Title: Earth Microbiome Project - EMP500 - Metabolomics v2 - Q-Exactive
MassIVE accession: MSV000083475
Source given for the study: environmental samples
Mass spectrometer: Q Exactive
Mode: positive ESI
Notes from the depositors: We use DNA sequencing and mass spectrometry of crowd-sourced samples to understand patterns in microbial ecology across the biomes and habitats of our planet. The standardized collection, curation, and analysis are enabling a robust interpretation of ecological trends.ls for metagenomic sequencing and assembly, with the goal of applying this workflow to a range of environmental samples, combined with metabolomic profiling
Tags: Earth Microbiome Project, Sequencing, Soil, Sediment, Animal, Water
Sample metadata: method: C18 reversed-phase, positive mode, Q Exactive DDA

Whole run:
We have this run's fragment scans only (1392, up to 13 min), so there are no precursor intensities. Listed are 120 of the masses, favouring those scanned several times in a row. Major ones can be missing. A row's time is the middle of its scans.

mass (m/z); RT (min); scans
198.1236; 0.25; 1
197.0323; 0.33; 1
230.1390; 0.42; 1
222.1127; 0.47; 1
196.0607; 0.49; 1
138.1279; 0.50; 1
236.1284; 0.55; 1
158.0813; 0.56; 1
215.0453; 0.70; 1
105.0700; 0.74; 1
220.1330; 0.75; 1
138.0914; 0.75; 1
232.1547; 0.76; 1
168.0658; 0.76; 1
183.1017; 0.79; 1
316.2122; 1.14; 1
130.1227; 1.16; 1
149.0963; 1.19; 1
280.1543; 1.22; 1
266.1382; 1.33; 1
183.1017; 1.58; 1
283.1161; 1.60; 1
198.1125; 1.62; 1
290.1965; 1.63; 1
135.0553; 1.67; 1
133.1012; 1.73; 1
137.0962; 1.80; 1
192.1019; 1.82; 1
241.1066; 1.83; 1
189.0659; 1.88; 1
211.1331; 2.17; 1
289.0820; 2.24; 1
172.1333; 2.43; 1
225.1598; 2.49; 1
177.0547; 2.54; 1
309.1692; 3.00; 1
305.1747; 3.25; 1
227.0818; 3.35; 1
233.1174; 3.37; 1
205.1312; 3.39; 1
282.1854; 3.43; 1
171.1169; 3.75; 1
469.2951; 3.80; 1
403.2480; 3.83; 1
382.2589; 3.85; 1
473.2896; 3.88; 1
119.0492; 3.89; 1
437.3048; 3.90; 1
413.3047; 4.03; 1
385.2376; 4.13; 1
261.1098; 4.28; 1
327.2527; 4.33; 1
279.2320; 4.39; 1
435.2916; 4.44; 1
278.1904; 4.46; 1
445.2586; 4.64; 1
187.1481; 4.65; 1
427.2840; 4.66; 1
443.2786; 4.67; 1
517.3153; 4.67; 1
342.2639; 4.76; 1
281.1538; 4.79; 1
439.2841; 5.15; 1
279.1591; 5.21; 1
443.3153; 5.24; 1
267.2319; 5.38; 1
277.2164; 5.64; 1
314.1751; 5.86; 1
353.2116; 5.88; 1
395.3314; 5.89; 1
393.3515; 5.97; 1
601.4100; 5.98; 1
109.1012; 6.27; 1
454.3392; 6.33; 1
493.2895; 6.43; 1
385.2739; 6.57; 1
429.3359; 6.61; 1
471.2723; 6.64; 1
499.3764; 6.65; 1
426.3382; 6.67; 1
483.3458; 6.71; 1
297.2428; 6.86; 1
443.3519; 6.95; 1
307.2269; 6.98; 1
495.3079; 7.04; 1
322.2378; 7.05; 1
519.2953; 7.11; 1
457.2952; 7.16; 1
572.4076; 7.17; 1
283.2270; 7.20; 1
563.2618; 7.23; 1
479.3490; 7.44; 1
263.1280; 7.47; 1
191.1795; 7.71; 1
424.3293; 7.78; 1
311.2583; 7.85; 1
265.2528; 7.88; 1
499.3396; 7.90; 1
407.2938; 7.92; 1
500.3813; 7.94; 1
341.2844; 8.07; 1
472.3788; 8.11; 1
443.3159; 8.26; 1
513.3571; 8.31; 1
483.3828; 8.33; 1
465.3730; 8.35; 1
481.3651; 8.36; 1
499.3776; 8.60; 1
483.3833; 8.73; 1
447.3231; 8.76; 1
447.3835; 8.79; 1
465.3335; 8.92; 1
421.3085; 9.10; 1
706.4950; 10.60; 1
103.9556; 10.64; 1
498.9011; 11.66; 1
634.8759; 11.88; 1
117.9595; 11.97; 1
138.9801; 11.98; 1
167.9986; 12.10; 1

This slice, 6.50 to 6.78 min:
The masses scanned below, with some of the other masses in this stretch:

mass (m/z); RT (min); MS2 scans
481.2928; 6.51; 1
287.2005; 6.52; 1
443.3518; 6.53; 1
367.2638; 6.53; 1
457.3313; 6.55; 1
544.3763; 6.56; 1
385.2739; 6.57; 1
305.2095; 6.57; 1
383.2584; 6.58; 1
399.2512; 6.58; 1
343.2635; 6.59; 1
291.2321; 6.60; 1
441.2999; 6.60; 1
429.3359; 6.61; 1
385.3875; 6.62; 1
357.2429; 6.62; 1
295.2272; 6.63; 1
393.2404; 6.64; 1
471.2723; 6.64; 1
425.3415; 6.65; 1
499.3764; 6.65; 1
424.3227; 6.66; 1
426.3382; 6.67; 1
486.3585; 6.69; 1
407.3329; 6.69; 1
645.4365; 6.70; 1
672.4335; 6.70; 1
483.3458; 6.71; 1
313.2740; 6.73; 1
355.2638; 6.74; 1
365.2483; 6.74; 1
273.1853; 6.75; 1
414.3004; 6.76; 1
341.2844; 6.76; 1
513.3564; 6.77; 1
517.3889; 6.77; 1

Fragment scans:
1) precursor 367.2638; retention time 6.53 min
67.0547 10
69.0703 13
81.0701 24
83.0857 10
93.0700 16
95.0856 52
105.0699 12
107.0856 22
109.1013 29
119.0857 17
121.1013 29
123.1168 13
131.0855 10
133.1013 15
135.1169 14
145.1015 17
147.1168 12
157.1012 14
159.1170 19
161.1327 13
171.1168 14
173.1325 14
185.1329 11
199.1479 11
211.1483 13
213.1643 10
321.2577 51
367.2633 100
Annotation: Tentative composition C25H35O2+. Confidence 0.81.
Peak assignments:
67.0547 C5H7+
69.0703 C5H9+
81.0701 C6H9+
83.0857 C6H11+
93.0700 C7H9+
95.0856 C7H11+
105.0699 C8H9+
107.0856 C8H11+
109.1013 C8H13+
119.0857 C9H11+
185.1329 C14H17+
199.1479 C15H19+
211.1483 C16H19+
213.1643 C16H21+
321.2577 C24H33+ loss of CH2O2
367.2633 precursor

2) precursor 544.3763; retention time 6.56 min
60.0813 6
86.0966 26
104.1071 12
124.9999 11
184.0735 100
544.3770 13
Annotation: Composition C29H55NO6P+; not identified further. Confidence 0.97.
Peak assignments:
60.0813 C3H10N+
86.0966 C5H12N+
104.1071 C5H14NO+
124.9999 C2H6O4P+
184.0735 C5H15NO4P+
544.3770 precursor
Structure candidates for C29H55NO6P [M]+, most likely first:
CC1CC=CCCC=CCCCCCCCCCCCCC(OP(=O)(O)OCC[N+](C)(C)C)CC(=O)O1 11%
none of these 89%

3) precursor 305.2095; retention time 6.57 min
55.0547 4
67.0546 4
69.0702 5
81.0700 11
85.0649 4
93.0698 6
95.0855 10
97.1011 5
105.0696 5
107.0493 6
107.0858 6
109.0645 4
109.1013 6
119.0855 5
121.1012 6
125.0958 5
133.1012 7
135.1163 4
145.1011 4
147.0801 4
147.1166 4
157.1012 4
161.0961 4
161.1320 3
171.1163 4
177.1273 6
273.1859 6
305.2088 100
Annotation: Low-mass fragments fit 147.0801 C10H11O+, 125.0958 C8H13O+, 119.0855 C9H11+, 109.1013 C8H13+, 109.0645 C7H9O+, 107.0858 C8H11+, 107.0493 C7H7O+, 105.0696 C8H9+, 97.1011 C7H13+, 95.0855 C7H11+, 93.0698 C7H9+, 85.0649 C5H9O+, 81.0700 C6H9+, 69.0702 C5H9+, 67.0546 C5H7+, 55.0547 C4H7+.

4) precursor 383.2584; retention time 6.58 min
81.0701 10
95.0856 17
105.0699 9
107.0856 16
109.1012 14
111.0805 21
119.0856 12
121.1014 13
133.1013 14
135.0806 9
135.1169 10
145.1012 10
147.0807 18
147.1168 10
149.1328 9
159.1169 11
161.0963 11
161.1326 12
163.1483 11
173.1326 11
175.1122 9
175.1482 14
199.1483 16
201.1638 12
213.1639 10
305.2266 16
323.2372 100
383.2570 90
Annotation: Composition C25H35O3+; not identified further. A better scan would help confirm this. Confidence 0.91.
Peak assignments:
81.0701 C6H9+
95.0856 C7H11+
105.0699 C8H9+
107.0856 C8H11+
109.1012 C8H13+
111.0805 C7H11O+
119.0856 C9H11+
135.0806 C9H11O+
147.0807 C10H11O+
161.0963 C11H13O+
163.1483 C12H19+
175.1122 C12H15O+
199.1483 C15H19+
201.1638 C15H21+
213.1639 C16H21+
305.2266 C23H29+ loss of C2H6O3
323.2372 C23H31O+ loss of C2H4O2
383.2570 precursor
Structure candidates for C25H34O3 [M+H]+, most likely first:
5,6-epoxy-3-hydroxy-5,6-dihydro-12'-apo-beta-caroten-12'-al, CC(C=O)=CC=CC=C(C)C=CC=C(C)C=CC12OC1(C)CC(O)CC2(C)C 20%
CC(C=O)=CC=CC=C(C)C=CC=C(C)C=C=C1C(C)(C)CC(O)CC1(C)O 3%
none of these 77%

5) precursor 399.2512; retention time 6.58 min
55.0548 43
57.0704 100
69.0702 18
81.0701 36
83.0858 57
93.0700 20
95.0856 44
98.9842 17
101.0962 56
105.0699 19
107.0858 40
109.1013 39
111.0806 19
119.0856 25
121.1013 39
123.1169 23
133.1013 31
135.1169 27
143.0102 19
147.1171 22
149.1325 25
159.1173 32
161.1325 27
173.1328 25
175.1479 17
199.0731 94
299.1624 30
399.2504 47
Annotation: Tentatively Tri(butoxyethyl)phosphate, CCCCOCCOP(=O)(OCCOCCCC)OCCOCCCC (C18H39O7P, [M+H]+). Confidence 0.65.
Peak assignments:
55.0548 C4H7+
57.0704 C4H9+
69.0702 C5H9+
81.0701 C6H9+
83.0858 C6H11+
93.0700 C7H9+
95.0856 C7H11+
98.9842 H4O4P+
101.0962 C6H13O+
105.0699 C8H9+
107.0858 C8H11+
109.1013 C8H13+
111.0806 C7H11O+
119.0856 C9H11+
143.0102 C2H8O5P+
199.0731 C6H16O5P+
299.1624 C12H28O6P+
399.2504 precursor
Structure candidates for C18H39O7P [M+H]+, most likely first:
Tri(butoxyethyl)phosphate, CCCCOCCOP(=O)(OCCOCCCC)OCCOCCCC 65%
tris[2-(2-methylpropoxy)ethyl] phosphate, CC(C)COCCOP(=O)(OCCOCC(C)C)OCCOCC(C)C 3%
tris(2-butan-2-yloxyethyl) phosphate, CCC(C)OCCOP(=O)(OCCOC(C)CC)OCCOC(C)CC 3%
none of these 29%

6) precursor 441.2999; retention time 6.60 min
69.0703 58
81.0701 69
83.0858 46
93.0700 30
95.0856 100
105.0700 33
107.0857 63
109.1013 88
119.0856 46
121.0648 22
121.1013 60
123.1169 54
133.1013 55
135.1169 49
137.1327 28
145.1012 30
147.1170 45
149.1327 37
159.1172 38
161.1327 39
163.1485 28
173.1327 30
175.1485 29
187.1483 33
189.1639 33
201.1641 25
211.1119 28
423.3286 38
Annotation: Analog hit: 11-Keto-beta-boswellic acid | CC1CCC2(C)CCC3(C)C(=C2C1C)CC(=O)C1C2(C)CCC(O)C(C)(C(=O)O)C2CCC13C | [M+H]+ | delta -30.0470 | -C2H6. That gives C28H40O4 ([M+H]+). The scaffold is a hypothesis.
Peak assignments:
69.0703 C5H9+
81.0701 C6H9+
83.0858 C6H11+
93.0700 C7H9+
95.0856 C7H11+
105.0700 C8H9+
107.0857 C8H11+
109.1013 C8H13+
119.0856 C9H11+
137.1327 C10H17+
163.1485 C12H19+

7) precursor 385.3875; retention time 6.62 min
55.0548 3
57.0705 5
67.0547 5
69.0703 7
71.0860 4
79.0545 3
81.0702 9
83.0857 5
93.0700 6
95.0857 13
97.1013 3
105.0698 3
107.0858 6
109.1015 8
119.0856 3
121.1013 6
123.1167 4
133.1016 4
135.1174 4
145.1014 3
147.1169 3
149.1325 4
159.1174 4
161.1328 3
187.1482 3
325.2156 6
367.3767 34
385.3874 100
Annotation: Losses from the precursor: H2O to 367.3767. Low-mass fragments fit 119.0856 C9H11+, 109.1015 C8H13+, 107.0858 C8H11+, 105.0698 C8H9+, 97.1013 C7H13+, 95.0857 C7H11+, 93.0700 C7H9+, 83.0857 C6H11+, 81.0702 C6H9+, 79.0545 C6H7+, 71.0860 C5H11+, 69.0703 C5H9+, 67.0547 C5H7+, 55.0548 C4H7+.

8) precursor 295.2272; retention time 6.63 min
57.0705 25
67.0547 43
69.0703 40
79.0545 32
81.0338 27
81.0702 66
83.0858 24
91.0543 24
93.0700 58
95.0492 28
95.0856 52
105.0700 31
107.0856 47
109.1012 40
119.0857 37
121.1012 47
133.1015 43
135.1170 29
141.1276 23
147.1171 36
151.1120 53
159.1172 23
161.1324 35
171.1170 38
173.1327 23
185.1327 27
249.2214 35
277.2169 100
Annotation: Likely formula C18H30O3 ([M+H]+, ion C18H31O3+). Confidence 0.96.
Peak assignments:
57.0705 C4H9+
67.0547 C5H7+
69.0703 C5H9+
79.0545 C6H7+
81.0338 C5H5O+
81.0702 C6H9+
83.0858 C6H11+
91.0543 C7H7+
93.0700 C7H9+
95.0492 C6H7O+
95.0856 C7H11+
105.0700 C8H9+
107.0856 C8H11+
109.1012 C8H13+
119.0857 C9H11+
141.1276 C9H17O+
151.1120 C10H15O+
249.2214 C17H29O+ loss of CH2O2
277.2169 C18H29O2+ loss of H2O

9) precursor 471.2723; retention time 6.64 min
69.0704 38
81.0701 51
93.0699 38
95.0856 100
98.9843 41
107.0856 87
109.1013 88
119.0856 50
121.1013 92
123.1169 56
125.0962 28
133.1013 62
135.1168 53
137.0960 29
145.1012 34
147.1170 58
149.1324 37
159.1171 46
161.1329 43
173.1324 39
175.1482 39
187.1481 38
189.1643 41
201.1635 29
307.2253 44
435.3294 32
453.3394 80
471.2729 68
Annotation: Likely formula C26H40O6 ([M+Na]+, ion C26H40NaO6+). Confidence 0.72.
Peak assignments:
69.0704 C5H9+
81.0701 C6H9+
93.0699 C7H9+
95.0856 C7H11+
107.0856 C8H11+
109.1013 C8H13+
119.0856 C9H11+
125.0962 C8H13O+
137.0960 C9H13O+
189.1643 C14H21+
201.1635 C15H21+
307.2253 C17H32NaO3+
471.2729 precursor

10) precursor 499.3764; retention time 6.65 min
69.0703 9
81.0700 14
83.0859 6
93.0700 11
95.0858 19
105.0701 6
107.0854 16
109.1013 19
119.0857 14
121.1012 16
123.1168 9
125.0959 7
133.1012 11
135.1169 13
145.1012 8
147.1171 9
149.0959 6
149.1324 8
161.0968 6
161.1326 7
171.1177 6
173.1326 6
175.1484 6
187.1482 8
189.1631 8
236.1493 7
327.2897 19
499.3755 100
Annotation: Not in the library, but it fragments like a known compound (COC(=O)C1(C)CCC2(C)CCC3(C)C(=C2C1)CC(=O)C1C2(C)CCC(O)C(C)(C)C2CCC13C) offset by +14.0157 = +CH2. Likely C32H50O4, observed as [M+H]+. The formula is firmer than the structure.
Peak assignments:
69.0703 C5H9+
81.0700 C6H9+
83.0859 C6H11+
93.0700 C7H9+
95.0858 C7H11+
105.0701 C8H9+
107.0854 C8H11+
109.1013 C8H13+
119.0857 C9H11+
149.0959 C10H13O+
161.0968 C11H13O+
189.1631 C14H21+
499.3755 precursor

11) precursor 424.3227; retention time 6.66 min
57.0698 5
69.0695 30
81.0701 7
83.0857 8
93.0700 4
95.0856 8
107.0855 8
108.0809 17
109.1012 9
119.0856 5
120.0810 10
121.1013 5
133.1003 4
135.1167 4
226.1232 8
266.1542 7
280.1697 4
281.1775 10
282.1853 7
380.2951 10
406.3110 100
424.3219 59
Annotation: Likely formula C28H41NO2 ([M+H]+, ion C28H42NO2+). Confidence 0.78.
Peak assignments:
57.0698 C4H9+
69.0695 C5H9+
81.0701 C6H9+
83.0857 C6H11+
93.0700 C7H9+
95.0856 C7H11+
107.0855 C8H11+
108.0809 C7H10N+
109.1012 C8H13+
119.0856 C9H11+
120.0810 C8H10N+
226.1232 C15H16NO+
266.1542 C18H20NO+
280.1697 C19H22NO+
282.1853 C19H24NO+
380.2951 C26H38NO+ loss of C2H4O
406.3110 C28H40NO+ loss of H2O
424.3219 precursor

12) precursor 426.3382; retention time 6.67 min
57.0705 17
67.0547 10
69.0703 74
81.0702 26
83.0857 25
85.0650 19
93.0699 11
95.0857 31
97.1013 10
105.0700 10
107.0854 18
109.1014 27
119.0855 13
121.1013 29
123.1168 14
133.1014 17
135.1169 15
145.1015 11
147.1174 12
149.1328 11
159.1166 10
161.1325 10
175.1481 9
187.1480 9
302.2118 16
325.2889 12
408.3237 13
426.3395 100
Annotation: The ion is best explained as C28H44NO2+.
Peak assignments:
57.0705 C4H9+
67.0547 C5H7+
69.0703 C5H9+
81.0702 C6H9+
83.0857 C6H11+
85.0650 C5H9O+
93.0699 C7H9+
95.0857 C7H11+
97.1013 C7H13+
105.0700 C8H9+
107.0854 C8H11+
109.1014 C8H13+
119.0855 C9H11+
302.2118 C19H28NO2+
325.2889 C24H37+
426.3395 precursor

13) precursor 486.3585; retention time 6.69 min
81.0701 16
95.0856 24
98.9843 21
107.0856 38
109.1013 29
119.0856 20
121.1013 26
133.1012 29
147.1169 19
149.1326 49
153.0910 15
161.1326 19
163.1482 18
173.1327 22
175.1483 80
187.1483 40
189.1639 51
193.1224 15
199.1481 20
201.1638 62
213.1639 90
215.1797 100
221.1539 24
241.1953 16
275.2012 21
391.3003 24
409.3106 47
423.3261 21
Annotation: Tentative composition C30H48NO4+. Confidence 0.79.
Peak assignments:
81.0701 C6H9+
95.0856 C7H11+
107.0856 C8H11+
109.1013 C8H13+
119.0856 C9H11+
153.0910 C9H13O2+
163.1482 C12H19+
189.1639 C14H21+
193.1224 C12H17O2+
199.1481 C15H19+
201.1638 C15H21+
213.1639 C16H21+
215.1797 C16H23+
221.1539 C14H21O2+
241.1953 C18H25+
275.2012 C18H27O2+
391.3003 C28H39O+
409.3106 C28H41O2+ loss of C2H7NO2
423.3261 C29H43O2+ loss of CH5NO2

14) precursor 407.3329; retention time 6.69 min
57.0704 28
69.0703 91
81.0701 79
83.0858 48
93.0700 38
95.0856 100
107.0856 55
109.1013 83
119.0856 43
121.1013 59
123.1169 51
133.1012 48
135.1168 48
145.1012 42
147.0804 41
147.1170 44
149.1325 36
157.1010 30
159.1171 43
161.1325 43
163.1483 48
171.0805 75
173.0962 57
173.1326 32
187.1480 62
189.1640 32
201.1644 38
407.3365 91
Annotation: Low-mass fragments fit 163.1483 C12H19+, 119.0856 C9H11+, 109.1013 C8H13+, 107.0856 C8H11+, 95.0856 C7H11+, 93.0700 C7H9+, 83.0858 C6H11+, 81.0701 C6H9+, 69.0703 C5H9+, 57.0704 C4H9+.

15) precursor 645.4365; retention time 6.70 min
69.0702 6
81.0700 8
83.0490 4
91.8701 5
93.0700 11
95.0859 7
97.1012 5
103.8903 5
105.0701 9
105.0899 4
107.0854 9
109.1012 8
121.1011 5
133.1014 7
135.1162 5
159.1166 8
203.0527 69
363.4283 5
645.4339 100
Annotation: Tentative composition C38H61O8+. Another ion of the same compound would help confirm this.

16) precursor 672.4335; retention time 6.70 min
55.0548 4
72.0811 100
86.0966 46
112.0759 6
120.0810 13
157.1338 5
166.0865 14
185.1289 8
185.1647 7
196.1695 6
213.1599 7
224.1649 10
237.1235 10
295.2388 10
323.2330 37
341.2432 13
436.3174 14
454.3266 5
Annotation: Likely formula C36H57N5O7 ([M+H]+, ion C36H58N5O7+). Confidence 0.99.
Peak assignments:
55.0548 C4H7+
72.0811 C4H10N+
86.0966 C5H12N+
112.0759 C6H10NO+
120.0810 C8H10N+
157.1338 C8H17N2O+
166.0865 C9H12NO2+
185.1289 C9H17N2O2+
185.1647 C10H21N2O+
196.1695 C12H22NO+
213.1599 C11H21N2O2+
224.1649 C13H22NO2+
237.1235 C12H17N2O3+
295.2388 C17H31N2O2+
323.2330 C18H31N2O3+
341.2432 C18H33N2O4+
436.3174 C24H42N3O4+
454.3266 C24H44N3O5+

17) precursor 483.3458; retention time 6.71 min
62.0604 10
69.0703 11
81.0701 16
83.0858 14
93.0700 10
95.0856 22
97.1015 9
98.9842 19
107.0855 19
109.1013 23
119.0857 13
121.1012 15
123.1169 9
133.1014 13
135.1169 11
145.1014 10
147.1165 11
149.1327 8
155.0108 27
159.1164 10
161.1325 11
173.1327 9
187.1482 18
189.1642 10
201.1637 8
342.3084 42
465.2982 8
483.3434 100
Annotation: Low-mass fragments fit 119.0857 C9H11+, 109.1013 C8H13+, 107.0855 C8H11+, 97.1015 C7H13+, 95.0856 C7H11+, 93.0700 C7H9+, 83.0858 C6H11+, 81.0701 C6H9+, 69.0703 C5H9+, 62.0604 C2H8NO+.

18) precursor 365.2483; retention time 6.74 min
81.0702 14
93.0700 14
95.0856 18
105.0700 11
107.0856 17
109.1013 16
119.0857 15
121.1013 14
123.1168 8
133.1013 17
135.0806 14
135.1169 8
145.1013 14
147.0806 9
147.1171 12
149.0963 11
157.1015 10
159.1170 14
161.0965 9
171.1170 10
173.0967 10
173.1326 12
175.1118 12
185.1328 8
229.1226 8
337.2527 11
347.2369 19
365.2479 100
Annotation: Tentative composition C25H33O2+. Confidence 0.61.
Peak assignments:
81.0702 C6H9+
93.0700 C7H9+
95.0856 C7H11+
105.0700 C8H9+
107.0856 C8H11+
109.1013 C8H13+
119.0857 C9H11+
135.0806 C9H11O+
147.0806 C10H11O+
149.0963 C10H13O+
161.0965 C11H13O+
173.0967 C12H13O+
175.1118 C12H15O+
185.1328 C14H17+
229.1226 C15H17O2+
337.2527 C24H33O+ loss of CO
347.2369 C25H31O+ loss of H2O
365.2479 precursor

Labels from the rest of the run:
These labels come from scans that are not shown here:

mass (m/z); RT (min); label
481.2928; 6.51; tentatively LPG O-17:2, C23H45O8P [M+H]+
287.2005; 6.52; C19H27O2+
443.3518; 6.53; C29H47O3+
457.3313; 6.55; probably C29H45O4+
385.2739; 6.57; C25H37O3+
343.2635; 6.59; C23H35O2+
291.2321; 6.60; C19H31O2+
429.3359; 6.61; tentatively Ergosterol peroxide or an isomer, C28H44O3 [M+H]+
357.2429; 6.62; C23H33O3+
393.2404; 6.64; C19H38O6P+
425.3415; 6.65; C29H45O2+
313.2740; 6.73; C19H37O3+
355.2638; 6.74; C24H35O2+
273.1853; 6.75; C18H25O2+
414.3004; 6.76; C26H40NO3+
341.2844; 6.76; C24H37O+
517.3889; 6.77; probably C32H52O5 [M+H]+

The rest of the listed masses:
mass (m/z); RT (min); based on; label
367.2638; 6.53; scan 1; tentatively C25H35O2+
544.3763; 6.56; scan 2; C29H55NO6P+
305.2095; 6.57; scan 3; unassigned
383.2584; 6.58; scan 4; probably C25H35O3+
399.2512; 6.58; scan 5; tentatively Tri(butoxyethyl)phosphate, C18H39O7P [M+H]+, usually a lab contaminant
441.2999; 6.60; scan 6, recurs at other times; probably C28H40O4 [M+H]+ (perhaps background, or a peak's tail)
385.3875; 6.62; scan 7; unassigned
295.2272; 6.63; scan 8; probably C18H30O3 [M+H]+
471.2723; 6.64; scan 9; probably C26H40O6 [M+Na]+
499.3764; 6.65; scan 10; probably C32H50O4 [M+H]+
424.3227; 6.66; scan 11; probably C28H41NO2 [M+H]+
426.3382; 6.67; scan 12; C28H44NO2+
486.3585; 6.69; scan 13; tentatively C30H48NO4+
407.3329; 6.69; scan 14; unassigned
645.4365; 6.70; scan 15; tentatively C38H61O8+
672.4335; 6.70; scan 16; probably C36H57N5O7 [M+H]+
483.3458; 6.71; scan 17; unassigned
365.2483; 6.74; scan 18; tentatively C25H33O2+
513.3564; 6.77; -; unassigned